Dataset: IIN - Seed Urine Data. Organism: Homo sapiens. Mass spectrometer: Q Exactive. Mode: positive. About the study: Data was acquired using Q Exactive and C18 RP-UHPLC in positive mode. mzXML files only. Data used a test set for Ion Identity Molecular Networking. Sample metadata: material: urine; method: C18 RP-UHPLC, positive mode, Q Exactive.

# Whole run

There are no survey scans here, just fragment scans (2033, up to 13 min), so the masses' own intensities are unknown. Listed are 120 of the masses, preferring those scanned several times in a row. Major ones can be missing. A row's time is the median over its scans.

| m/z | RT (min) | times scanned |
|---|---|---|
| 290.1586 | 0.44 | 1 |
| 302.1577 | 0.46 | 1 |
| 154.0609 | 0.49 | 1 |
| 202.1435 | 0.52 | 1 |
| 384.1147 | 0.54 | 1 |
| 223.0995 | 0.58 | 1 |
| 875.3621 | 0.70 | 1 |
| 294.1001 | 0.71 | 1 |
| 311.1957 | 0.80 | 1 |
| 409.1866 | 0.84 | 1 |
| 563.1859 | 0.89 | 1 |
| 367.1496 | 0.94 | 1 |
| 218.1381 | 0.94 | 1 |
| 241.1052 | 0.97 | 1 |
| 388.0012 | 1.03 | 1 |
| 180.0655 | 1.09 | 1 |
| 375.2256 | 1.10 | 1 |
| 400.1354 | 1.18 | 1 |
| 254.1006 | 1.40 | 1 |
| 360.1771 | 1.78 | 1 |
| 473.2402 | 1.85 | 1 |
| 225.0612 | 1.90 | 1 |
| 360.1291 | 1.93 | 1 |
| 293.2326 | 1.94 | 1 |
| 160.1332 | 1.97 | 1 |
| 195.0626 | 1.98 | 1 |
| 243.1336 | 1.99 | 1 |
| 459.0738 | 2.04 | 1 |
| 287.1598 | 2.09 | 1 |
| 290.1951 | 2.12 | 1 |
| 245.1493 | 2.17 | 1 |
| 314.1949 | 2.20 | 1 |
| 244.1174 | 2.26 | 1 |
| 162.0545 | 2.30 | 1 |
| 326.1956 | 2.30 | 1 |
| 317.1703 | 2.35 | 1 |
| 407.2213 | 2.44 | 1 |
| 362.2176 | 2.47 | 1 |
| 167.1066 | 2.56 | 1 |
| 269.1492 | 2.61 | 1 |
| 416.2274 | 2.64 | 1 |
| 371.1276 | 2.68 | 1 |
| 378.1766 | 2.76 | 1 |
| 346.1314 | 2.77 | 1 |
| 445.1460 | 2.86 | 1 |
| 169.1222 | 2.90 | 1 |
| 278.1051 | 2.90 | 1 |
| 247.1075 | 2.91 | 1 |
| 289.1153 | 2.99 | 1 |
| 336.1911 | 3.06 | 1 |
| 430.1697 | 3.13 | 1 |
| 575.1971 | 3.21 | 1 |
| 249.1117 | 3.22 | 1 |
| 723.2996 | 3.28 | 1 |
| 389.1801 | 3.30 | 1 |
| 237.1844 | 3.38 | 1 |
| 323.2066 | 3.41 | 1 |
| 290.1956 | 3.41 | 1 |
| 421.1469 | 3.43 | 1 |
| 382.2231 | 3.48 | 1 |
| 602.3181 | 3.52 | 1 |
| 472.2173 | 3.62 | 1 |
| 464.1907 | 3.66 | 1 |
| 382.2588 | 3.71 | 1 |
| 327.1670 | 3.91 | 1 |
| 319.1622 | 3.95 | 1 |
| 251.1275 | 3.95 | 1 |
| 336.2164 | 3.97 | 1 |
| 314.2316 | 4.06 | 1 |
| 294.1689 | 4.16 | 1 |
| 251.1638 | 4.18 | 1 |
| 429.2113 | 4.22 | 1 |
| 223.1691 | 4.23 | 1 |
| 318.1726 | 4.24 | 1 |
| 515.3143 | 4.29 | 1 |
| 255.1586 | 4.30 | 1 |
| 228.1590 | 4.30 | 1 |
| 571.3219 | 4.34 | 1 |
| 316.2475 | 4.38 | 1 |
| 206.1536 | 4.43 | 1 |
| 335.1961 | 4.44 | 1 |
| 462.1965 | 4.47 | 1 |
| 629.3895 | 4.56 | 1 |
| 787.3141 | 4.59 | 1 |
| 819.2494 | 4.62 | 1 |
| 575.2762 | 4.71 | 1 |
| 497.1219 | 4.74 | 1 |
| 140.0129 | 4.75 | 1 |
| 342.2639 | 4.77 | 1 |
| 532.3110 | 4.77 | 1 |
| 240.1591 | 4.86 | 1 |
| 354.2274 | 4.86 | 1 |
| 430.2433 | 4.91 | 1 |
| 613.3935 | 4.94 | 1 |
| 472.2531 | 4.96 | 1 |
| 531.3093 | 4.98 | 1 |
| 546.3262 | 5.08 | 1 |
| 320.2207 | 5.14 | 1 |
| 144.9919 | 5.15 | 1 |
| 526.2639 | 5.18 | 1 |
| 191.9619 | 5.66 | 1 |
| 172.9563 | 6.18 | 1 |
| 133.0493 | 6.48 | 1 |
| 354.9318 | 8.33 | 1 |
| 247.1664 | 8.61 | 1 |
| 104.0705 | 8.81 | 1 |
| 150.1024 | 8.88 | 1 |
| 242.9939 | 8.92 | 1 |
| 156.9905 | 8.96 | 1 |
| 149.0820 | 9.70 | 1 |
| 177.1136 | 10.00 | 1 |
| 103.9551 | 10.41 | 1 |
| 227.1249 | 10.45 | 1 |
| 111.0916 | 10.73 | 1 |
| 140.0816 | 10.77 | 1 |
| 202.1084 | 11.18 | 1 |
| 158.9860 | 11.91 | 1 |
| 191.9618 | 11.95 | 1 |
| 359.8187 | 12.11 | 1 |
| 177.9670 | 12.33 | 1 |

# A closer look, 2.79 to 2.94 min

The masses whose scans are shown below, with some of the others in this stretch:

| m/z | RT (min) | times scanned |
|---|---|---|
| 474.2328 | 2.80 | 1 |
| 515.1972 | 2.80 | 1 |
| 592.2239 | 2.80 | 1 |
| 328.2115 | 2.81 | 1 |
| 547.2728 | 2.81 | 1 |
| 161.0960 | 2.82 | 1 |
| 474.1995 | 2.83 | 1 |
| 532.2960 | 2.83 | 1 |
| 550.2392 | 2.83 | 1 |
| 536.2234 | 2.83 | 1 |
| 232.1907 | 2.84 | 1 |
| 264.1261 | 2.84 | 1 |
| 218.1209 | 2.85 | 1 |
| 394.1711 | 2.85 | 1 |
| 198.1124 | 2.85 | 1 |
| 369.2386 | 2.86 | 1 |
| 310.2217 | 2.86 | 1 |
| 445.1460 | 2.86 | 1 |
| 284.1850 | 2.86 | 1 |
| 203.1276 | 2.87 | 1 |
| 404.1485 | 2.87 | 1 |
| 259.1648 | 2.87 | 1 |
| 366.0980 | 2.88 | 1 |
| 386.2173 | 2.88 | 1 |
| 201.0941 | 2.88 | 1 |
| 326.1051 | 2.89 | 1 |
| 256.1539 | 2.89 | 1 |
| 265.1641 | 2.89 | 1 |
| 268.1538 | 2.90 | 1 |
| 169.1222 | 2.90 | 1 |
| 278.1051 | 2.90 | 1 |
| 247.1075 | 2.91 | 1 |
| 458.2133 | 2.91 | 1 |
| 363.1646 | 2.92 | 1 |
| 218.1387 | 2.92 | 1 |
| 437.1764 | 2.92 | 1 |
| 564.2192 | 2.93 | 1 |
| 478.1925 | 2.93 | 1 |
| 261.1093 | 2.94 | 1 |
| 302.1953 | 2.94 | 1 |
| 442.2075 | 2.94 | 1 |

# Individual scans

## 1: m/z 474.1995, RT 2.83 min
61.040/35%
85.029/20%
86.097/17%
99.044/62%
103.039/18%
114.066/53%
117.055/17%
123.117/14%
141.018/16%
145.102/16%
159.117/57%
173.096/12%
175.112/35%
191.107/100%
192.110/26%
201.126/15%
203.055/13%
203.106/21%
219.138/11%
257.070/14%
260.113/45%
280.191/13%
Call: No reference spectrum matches. Candidate ion formulas, none certain: C25H29N3NaO5+ 0.10. Fragments with one fitting formula: 159.117 C12H15+, 145.102 C11H13+, 141.018 C6H5O4+, 123.117 C9H15+, 117.055 C5H9O3+, 114.066 C4H8N3O+, 103.039 C4H7O3+, 99.044 C5H7O2+, 86.097 C5H12N+, 85.029 C4H5O2+.

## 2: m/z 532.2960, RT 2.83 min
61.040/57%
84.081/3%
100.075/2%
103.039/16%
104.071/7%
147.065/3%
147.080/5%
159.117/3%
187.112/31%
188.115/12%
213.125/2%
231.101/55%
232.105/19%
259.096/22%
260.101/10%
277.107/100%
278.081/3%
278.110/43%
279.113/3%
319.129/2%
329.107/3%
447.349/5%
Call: Likely formula C22H42O13 ([M+NH4]+, ion C22H46NO13+). Likely class: Carboxylic acids and derivatives. This scan alone may not settle the call.
Structure candidates for C22H42O13 [M+NH4]+, most likely first: COC(=O)CCOCCOCCOCCOCCOCCOCCOCCOCCOCC(=O)O, p=0.17 | O=CCOCCOCCOCCOCCOCCOCCOCCOCCOCCOCC(=O)O, p=0.15 | COC(=O)COCCOCCOCCOCCOCCOCCOCCOCCOCC(=O)OC, p=0.05 | CC(=O)OCCOCCOCCOCCOCCOCCOCCOCCOCCOCC(=O)O, p=0.05 | not listed, p=0.58
Peaks: 277.107: C15H17O5+ | 259.096: C15H15O4+ | 231.101: C14H15O3+ | 187.112: C13H15O+ | 147.080: C10H11O+ | 103.039: C4H7O3+

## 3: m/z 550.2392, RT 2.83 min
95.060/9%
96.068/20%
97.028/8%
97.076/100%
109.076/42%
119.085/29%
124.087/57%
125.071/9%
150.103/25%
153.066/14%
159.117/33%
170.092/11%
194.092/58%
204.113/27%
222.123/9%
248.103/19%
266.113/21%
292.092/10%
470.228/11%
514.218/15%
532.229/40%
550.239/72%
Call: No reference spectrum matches. Candidate ion formulas, none certain: C26H36N3O10+ 0.58. The first would be C26H35N3O10 as [M+H]+. Assuming C26H36N3O10+: fragment formulas: 532.229 C26H34N3O9+, 514.218 C26H32N3O8+, 470.228 C25H32N3O6+, 292.092 C13H14N3O5+, 266.113 C12H16N3O4+, 248.103 C12H14N3O3+, 222.123 C11H16N3O2+, 204.113 C11H14N3O+, 194.092 C9H12N3O2+, 170.092 C7H12N3O2+, 159.117 C12H15+, 153.066 C7H9N2O2+, 150.103 C8H12N3+, 125.071 C6H9N2O+, 124.087 C6H10N3+, 119.085 C9H11+, 109.076 C6H9N2+, 97.076 C5H9N2+, 97.028 C5H5O2+, 95.060 C5H7N2+. Neutral losses: H2O to 532.229, 2 H2O to 514.218.

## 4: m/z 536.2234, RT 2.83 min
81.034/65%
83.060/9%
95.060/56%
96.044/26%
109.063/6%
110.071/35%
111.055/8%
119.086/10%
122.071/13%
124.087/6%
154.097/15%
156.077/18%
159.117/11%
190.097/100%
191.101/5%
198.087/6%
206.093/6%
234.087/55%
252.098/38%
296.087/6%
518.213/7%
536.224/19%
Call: Tentative composition C25H34N3O10+.
Peaks: 536.224: precursor | 518.213: C25H32N3O9+ | 296.087: C12H14N3O6+ | 252.098: C11H14N3O4+ | 234.087: C11H12N3O3+ | 206.093: C10H12N3O2+ | 198.087: C8H12N3O3+ | 190.097: C10H12N3O+ | 159.117: C12H15+ | 156.077: C6H10N3O2+ | 154.097: C7H12N3O+ | 124.087: C6H10N3+ | 122.071: C6H8N3+ | 119.086: C9H11+ | 111.055: C5H7N2O+ | 110.071: C5H8N3+ | 96.044: C5H6NO+ | 95.060: C5H7N2+ | 83.060: C4H7N2+ | 81.034: C5H5O+

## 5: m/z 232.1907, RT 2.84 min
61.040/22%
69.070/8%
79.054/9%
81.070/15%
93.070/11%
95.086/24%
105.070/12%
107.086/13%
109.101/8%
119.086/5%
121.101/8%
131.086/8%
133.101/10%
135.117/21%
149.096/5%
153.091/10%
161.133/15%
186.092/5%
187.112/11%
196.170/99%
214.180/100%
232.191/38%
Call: Likely formula C12H25NO3 ([M+H]+, ion C12H26NO3+).
Peaks: 232.191: precursor | 214.180: C12H24NO2+ | 196.170: C12H22NO+ | 161.133: C12H17+ | 135.117: C10H15+ | 133.101: C10H13+ | 121.101: C9H13+ | 119.086: C9H11+ | 109.101: C8H13+ | 107.086: C8H11+ | 105.070: C8H9+ | 95.086: C7H11+ | 93.070: C7H9+ | 81.070: C6H9+ | 79.054: C6H7+ | 69.070: C5H9+

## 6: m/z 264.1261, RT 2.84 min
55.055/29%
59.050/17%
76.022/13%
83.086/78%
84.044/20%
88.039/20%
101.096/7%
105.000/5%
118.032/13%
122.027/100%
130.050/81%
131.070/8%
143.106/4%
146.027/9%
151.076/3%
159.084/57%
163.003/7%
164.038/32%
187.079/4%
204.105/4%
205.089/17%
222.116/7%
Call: Likely formula C11H21NO4S ([M+H]+, ion C11H22NO4S+). Likely class: Carboxylic acids and derivatives.
Peaks: 222.116: C9H20NO3S+ | 205.089: C9H17O3S+ | 164.038: C5H10NO3S+ | 159.084: C8H15OS+ | 146.027: C5H8NO2S+ | 131.070: C6H11O3+ | 130.050: C5H8NO3+ | 122.027: C3H8NO2S+ | 118.032: C4H8NOS+ | 105.000: C3H5O2S+ | 101.096: C6H13O+ | 88.039: C3H6NO2+ | 84.044: C4H6NO+ | 83.086: C6H11+ | 76.022: C2H6NS+ | 59.050: C3H7O+ | 55.055: C4H7+

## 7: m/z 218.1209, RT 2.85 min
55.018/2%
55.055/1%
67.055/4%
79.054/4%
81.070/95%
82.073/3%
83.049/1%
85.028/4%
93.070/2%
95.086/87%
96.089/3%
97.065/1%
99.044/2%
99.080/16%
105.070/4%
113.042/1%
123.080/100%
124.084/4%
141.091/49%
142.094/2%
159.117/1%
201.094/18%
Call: Tentative composition C10H20NO2S+.
Peaks: 201.094: C10H17O2S+ | 141.091: C8H13O2+ | 123.080: C8H11O+ | 99.080: C6H11O+ | 95.086: C7H11+ | 81.070: C6H9+ | 79.054: C6H7+ | 67.055: C5H7+

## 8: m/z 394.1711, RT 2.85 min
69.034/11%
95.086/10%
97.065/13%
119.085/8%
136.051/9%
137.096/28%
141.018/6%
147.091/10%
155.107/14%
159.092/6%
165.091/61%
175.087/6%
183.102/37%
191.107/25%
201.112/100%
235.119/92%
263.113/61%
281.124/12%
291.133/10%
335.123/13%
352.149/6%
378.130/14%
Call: Likely formula C16H24O10 ([M+NH4]+, ion C16H28NO10+). This scan alone may not settle the call.
Peaks: 281.124: C11H21O8+ | 263.113: C11H19O7+ | 201.112: C10H17O4+ | 191.107: C12H15O2+ | 183.102: C10H15O3+ | 165.091: C10H13O2+ | 155.107: C9H15O2+ | 141.018: C6H5O4+ | 137.096: C9H13O+ | 119.085: C9H11+ | 97.065: C6H9O+ | 95.086: C7H11+ | 69.034: C4H5O+

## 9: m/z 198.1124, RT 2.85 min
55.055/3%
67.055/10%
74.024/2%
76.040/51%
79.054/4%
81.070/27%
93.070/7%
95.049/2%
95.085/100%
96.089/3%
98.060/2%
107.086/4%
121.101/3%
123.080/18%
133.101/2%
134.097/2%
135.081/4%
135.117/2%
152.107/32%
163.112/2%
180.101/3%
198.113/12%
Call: The ion is C10H16NO3+. Likely class: Carboxylic acids and derivatives.
Peaks: 198.113: precursor | 152.107: C9H14NO+ | 135.081: C9H11O+ | 123.080: C8H11O+ | 107.086: C8H11+ | 95.085: C7H11+ | 93.070: C7H9+ | 81.070: C6H9+ | 79.054: C6H7+ | 76.040: C2H6NO2+ | 67.055: C5H7+

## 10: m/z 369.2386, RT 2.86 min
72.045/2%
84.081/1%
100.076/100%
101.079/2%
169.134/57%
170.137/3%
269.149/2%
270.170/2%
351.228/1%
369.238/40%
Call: Tentative composition C19H33N2O5+.
Peaks: 369.238: precursor | 169.134: C9H17N2O+ | 100.076: C5H10NO+

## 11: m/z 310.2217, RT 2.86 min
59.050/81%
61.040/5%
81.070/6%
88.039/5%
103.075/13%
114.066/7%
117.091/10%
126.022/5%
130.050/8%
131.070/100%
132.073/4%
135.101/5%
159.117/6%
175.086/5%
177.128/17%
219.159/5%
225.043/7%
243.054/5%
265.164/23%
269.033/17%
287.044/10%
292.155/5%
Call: Likely formula C14H28O6 ([M+NH4]+, ion C14H32NO6+). This scan alone may not settle the call.
Peaks: 265.164: C12H25O6+ | 219.159: C11H23O4+ | 177.128: C12H17O+ | 159.117: C12H15+ | 135.101: C6H15O3+ | 131.070: C6H11O3+ | 117.091: C6H13O2+ | 103.075: C5H11O2+ | 81.070: C6H9+ | 59.050: C3H7O+

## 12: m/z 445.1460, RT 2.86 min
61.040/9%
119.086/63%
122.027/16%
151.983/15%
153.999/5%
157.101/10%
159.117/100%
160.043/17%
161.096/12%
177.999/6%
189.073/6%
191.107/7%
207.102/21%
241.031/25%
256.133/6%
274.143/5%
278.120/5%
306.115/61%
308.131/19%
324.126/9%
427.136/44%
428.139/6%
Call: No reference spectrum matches. Formula: undetermined. Neutral losses: H2O to 427.136. Fragments with one fitting formula: 159.117 C12H15+, 157.101 C12H13+, 119.086 C9H11+.

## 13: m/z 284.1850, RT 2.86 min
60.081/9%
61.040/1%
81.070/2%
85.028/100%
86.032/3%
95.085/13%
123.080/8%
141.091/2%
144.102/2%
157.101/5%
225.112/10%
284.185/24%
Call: Lipid: CAR 8:2 (C15H25NO4, [M+H]+).
Peaks: 284.185: precursor | 225.112: C12H17O4+ | 157.101: C12H13+ | 123.080: C8H11O+ | 95.085: C7H11+ | 85.028: C4H5O2+ | 60.081: C3H10N+

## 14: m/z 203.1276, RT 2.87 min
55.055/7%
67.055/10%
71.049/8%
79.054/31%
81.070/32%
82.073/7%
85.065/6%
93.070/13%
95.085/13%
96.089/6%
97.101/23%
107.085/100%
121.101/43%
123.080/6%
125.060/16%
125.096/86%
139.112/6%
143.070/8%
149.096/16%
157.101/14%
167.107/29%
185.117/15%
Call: Likely formula C10H18O4 ([M+H]+, ion C10H19O4+).
Peaks: 185.117: C10H17O3+ | 167.107: C10H15O2+ | 149.096: C10H13O+ | 143.070: C7H11O3+ | 139.112: C9H15O+ | 125.096: C8H13O+ | 125.060: C7H9O2+ | 123.080: C8H11O+ | 121.101: C9H13+ | 107.085: C8H11+ | 97.101: C7H13+ | 95.085: C7H11+ | 93.070: C7H9+ | 85.065: C5H9O+ | 81.070: C6H9+ | 79.054: C6H7+ | 71.049: C4H7O+ | 67.055: C5H7+ | 55.055: C4H7+

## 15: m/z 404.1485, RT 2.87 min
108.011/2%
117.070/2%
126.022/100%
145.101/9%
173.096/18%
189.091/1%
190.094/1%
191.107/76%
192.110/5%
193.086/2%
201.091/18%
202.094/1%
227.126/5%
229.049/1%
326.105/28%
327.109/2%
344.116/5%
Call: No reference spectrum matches. Candidate ion formulas, none certain: C16H26N3O7S+ 0.41. Fragments with one fitting formula: 145.101 C11H13+.

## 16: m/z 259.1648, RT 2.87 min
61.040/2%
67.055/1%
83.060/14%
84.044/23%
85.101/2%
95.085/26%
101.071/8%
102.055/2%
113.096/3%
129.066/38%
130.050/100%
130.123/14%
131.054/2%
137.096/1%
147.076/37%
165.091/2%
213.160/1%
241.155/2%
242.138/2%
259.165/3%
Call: Tentatively 4-methylhexanoylglutamine, CCC(C)CCC(=O)NC(CCC(N)=O)C(=O)O or a related isomer (C12H22N2O4, [M+H]+). Likely class: Carboxylic acids and derivatives.
Peaks: 259.165: precursor | 147.076: C5H11N2O3+ | 130.123: C7H16NO+ | 130.050: C5H8NO3+ | 129.066: C5H9N2O2+ | 101.071: C4H9N2O+ | 95.085: C7H11+ | 84.044: C4H6NO+ | 83.060: C4H7N2+

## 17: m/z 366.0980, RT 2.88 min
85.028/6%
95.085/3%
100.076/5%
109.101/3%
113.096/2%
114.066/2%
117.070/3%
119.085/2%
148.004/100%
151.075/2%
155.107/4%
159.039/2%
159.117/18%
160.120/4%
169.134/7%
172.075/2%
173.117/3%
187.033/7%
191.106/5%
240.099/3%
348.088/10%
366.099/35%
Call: Likely formula C15H21NO6S ([M+Na]+, ion C15H21NNaO6S+).
Peaks: 366.099: precursor | 348.088: C15H19NNaO5S+ | 191.106: C12H15O2+ | 159.117: C12H15+ | 155.107: C9H15O2+ | 100.076: C5H10NO+ | 85.028: C4H5O2+

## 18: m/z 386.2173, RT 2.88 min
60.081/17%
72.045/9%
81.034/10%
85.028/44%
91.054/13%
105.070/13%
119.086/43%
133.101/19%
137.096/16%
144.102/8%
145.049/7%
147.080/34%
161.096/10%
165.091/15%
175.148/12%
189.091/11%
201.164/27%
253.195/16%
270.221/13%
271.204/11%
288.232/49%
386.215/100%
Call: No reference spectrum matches. Candidate ion formulas, none certain: C19H32NO7+ 0.39. Fragments with one fitting formula: 144.102 C7H14NO2+, 137.096 C9H13O+, 133.101 C10H13+, 119.086 C9H11+, 105.070 C8H9+, 91.054 C7H7+, 85.028 C4H5O2+, 81.034 C5H5O+, 72.045 C3H6NO+, 60.081 C3H10N+.

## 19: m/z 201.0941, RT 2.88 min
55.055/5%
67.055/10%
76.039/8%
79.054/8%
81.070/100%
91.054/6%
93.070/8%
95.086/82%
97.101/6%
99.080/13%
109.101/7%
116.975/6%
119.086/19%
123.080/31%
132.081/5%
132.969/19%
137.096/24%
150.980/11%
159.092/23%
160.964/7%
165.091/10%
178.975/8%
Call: The ion is C10H17O2S+.
Peaks: 165.091: C10H13O2+ | 137.096: C9H13O+ | 123.080: C8H11O+ | 119.086: C9H11+ | 109.101: C8H13+ | 99.080: C6H11O+ | 97.101: C7H13+ | 95.086: C7H11+ | 93.070: C7H9+ | 91.054: C7H7+ | 81.070: C6H9+ | 79.054: C6H7+ | 67.055: C5H7+ | 55.055: C4H7+

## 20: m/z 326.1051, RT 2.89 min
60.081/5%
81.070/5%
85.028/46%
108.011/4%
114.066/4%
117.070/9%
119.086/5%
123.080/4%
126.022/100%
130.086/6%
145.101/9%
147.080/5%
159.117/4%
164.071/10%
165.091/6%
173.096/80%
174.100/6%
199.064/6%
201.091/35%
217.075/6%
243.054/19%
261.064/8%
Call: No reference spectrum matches. Candidate ion formulas, none certain: C15H20NO5S+ 0.35. Fragments with one fitting formula: 145.101 C11H13+, 130.086 C6H12NO2+, 119.086 C9H11+, 117.070 C9H9+, 85.028 C4H5O2+, 81.070 C6H9+, 60.081 C3H10N+.

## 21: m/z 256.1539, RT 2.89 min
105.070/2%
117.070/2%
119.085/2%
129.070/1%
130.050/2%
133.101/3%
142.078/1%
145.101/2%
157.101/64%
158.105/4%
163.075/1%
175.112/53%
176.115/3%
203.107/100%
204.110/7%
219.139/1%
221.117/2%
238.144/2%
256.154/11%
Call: Likely formula C13H18O4 ([M+NH4]+, ion C13H22NO4+).
Peaks: 256.154: precursor | 203.107: C13H15O2+ | 175.112: C12H15O+ | 157.101: C12H13+

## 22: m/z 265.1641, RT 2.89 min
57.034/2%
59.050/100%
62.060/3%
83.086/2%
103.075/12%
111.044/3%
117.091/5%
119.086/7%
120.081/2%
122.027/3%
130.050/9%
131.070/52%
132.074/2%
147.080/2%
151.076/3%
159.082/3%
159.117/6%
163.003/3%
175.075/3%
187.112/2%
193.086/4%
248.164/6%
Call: Likely formula C12H24O6 ([M+H]+, ion C12H25O6+).
Structure candidates for C12H24O6 [M+H]+, most likely first: 2-[2-(2-hydroxypropoxy)propoxy]propyl 2-hydroxypropanoate, CC(O)COC(C)COC(C)COC(=O)C(C)O, p=0.09 | CC(O)COC(C)COC(C)COC(C)C(=O)O (in silico), p=0.09 | not listed, p=0.82
Peaks: 131.070: C6H11O3+ | 119.086: C9H11+ | 117.091: C6H13O2+ | 103.075: C5H11O2+ | 59.050: C3H7O+

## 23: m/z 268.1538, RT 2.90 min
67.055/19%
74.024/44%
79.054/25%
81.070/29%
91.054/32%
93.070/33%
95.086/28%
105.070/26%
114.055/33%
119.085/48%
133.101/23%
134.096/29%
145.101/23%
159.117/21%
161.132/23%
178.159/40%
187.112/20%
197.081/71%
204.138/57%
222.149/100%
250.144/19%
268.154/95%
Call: Likely formula C14H21NO4 ([M+H]+, ion C14H22NO4+).
Peaks: 268.154: precursor | 250.144: C14H20NO3+ | 222.149: C13H20NO2+ | 204.138: C13H18NO+ | 197.081: C10H13O4+ | 187.112: C13H15O+ | 178.159: C12H20N+ | 161.132: C12H17+ | 159.117: C12H15+ | 145.101: C11H13+ | 134.096: C9H12N+ | 133.101: C10H13+ | 119.085: C9H11+ | 114.055: C5H8NO2+ | 105.070: C8H9+ | 95.086: C7H11+ | 93.070: C7H9+ | 91.054: C7H7+ | 81.070: C6H9+ | 79.054: C6H7+ | 74.024: C2H4NO2+ | 67.055: C5H7+

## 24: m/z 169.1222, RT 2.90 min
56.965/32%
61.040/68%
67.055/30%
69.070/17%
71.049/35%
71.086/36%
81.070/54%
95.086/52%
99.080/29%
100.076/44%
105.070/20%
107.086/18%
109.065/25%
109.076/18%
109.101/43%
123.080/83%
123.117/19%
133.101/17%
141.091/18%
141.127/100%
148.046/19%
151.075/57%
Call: The ion is C10H17O2+. May be an in-source fragment.
Peaks: 141.127: C9H17O+ | 141.091: C8H13O2+ | 133.101: C10H13+ | 123.117: C9H15+ | 123.080: C8H11O+ | 109.101: C8H13+ | 109.065: C7H9O+ | 107.086: C8H11+ | 105.070: C8H9+ | 99.080: C6H11O+ | 95.086: C7H11+ | 81.070: C6H9+ | 71.086: C5H11+ | 71.049: C4H7O+ | 69.070: C5H9+ | 67.055: C5H7+

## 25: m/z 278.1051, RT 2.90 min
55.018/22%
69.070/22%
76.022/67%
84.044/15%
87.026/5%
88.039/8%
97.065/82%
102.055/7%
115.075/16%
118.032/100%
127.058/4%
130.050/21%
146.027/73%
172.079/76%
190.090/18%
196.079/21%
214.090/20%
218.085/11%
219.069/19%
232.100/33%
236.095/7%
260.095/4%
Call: Likely formula C11H19NO5S ([M+H]+, ion C11H20NO5S+).
Structure candidates for C11H19NO5S [M+H]+, most likely first: 6-(2-acetamido-2-carboxyethyl)sulfanylhexanoic acid, CC(=O)NC(CSCCCCCC(=O)O)C(=O)O, p=0.12 | CCCC(CC(=O)O)SCC(NC(C)=O)C(=O)O (in silico), p=0.12 | not listed, p=0.76
Peaks: 236.095: C9H18NO4S+ | 232.100: C10H18NO3S+ | 219.069: C9H15O4S+ | 218.085: C9H16NO3S+ | 214.090: C10H16NO2S+ | 196.079: C10H14NOS+ | 190.090: C8H16NO2S+ | 172.079: C8H14NOS+ | 146.027: C5H8NO2S+ | 130.050: C5H8NO3+ | 118.032: C4H8NOS+ | 115.075: C6H11O2+ | 102.055: C4H8NO2+ | 97.065: C6H9O+ | 88.039: C3H6NO2+ | 87.026: C4H7S+ | 84.044: C4H6NO+ | 76.022: C2H6NS+ | 69.070: C5H9+ | 55.018: C3H3O+

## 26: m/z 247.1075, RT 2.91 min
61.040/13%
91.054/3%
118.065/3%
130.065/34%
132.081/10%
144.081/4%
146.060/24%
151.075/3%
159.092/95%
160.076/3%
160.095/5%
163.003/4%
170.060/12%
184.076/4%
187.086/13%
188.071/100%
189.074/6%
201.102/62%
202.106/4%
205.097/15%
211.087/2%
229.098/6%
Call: Putatively N-Acetyltryptophan (C13H14N2O3, [M+H]+): CC(=O)NC(Cc1c[nH]c2ccccc12)C(=O)O.
Peaks: 229.098: C13H13N2O2+ | 211.087: C13H11N2O+ | 205.097: C11H13N2O2+ | 201.102: C12H13N2O+ | 188.071: C11H10NO2+ (*C(Cc1c[nH]c2ccccc12)C(=O)O) | 187.086: C11H11N2O+ | 184.076: C12H10NO+ | 170.060: C11H8NO+ | 160.076: C10H10NO+ | 159.092: C10H11N2+ tryptophan immonium | 146.060: C9H8NO+ | 144.081: C10H10N+ | 132.081: C9H10N+ (*Cc1c[nH]c2ccccc12) | 130.065: C9H8N+ indolylmethyl (quinolinium) | 118.065: C8H8N+ (*c1c[nH]c2ccccc12)

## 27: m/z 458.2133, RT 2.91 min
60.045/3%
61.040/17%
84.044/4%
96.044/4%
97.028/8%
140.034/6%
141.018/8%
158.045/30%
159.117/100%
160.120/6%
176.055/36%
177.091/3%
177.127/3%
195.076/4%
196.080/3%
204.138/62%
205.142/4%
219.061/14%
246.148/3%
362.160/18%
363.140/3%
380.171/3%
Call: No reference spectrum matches. Candidate ion formulas, none certain: C20H32N3O9+ 0.22. Fragments with one fitting formula: 159.117 C12H15+, 158.045 C6H8NO4+, 141.018 C6H5O4+, 140.034 C6H6NO3+, 97.028 C5H5O2+.

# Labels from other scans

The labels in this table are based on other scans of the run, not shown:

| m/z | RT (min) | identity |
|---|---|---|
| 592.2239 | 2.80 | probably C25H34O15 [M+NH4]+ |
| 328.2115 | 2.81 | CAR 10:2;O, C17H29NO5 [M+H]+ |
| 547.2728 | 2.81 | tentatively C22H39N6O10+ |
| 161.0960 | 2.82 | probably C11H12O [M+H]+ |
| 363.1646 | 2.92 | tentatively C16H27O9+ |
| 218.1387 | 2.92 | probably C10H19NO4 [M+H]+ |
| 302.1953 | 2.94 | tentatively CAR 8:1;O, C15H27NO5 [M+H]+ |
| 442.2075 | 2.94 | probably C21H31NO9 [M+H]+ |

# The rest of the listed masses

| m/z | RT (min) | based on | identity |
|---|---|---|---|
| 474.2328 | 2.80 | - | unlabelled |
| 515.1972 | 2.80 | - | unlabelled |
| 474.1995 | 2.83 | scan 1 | unlabelled |
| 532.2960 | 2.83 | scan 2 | probably C22H42O13 [M+NH4]+ |
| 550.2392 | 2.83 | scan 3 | unlabelled |
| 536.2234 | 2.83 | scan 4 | tentatively C25H34N3O10+ |
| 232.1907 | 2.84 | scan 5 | probably C12H25NO3 [M+H]+ |
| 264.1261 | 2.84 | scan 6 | probably C11H21NO4S [M+H]+ |
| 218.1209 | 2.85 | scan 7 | tentatively C10H20NO2S+ |
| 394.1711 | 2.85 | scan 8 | probably C16H24O10 [M+NH4]+ |
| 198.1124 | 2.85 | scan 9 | C10H16NO3+ |
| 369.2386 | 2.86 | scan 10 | tentatively C19H33N2O5+ |
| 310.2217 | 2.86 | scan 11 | probably C14H28O6 [M+NH4]+ |
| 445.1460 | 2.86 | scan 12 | unlabelled |
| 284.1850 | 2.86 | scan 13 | CAR 8:2, C15H25NO4 [M+H]+ |
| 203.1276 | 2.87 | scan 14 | probably C10H18O4 [M+H]+ |
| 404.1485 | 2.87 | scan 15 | unlabelled |
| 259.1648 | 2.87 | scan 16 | tentatively 4-methylhexanoylglutamine or an isomer, C12H22N2O4 [M+H]+ |
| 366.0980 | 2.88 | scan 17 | probably C15H21NO6S [M+Na]+ |
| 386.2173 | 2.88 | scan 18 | unlabelled |
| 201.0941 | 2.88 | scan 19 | C10H17O2S+ |
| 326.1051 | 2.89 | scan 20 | unlabelled |
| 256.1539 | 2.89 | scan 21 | probably C13H18O4 [M+NH4]+ |
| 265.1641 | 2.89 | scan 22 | probably C12H24O6 [M+H]+ |
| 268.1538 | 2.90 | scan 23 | probably C14H21NO4 [M+H]+ |
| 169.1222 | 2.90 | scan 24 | C10H17O2+ |
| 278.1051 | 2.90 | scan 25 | probably C11H19NO5S [M+H]+ |
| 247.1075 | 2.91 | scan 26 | putatively N-Acetyltryptophan, C13H14N2O3 [M+H]+ |
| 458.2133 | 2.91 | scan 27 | unlabelled |
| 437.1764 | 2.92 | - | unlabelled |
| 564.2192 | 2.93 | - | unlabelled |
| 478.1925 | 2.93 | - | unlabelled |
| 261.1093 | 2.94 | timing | probably [M+Na]+ of the molecule that gives 256.1539 (C13H18O4) |

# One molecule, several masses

- At 2.89 min, 2 masses probably come from one molecule, C13H18O4: 256.1539 [M+NH4]+ and 261.1093 [M+Na]+.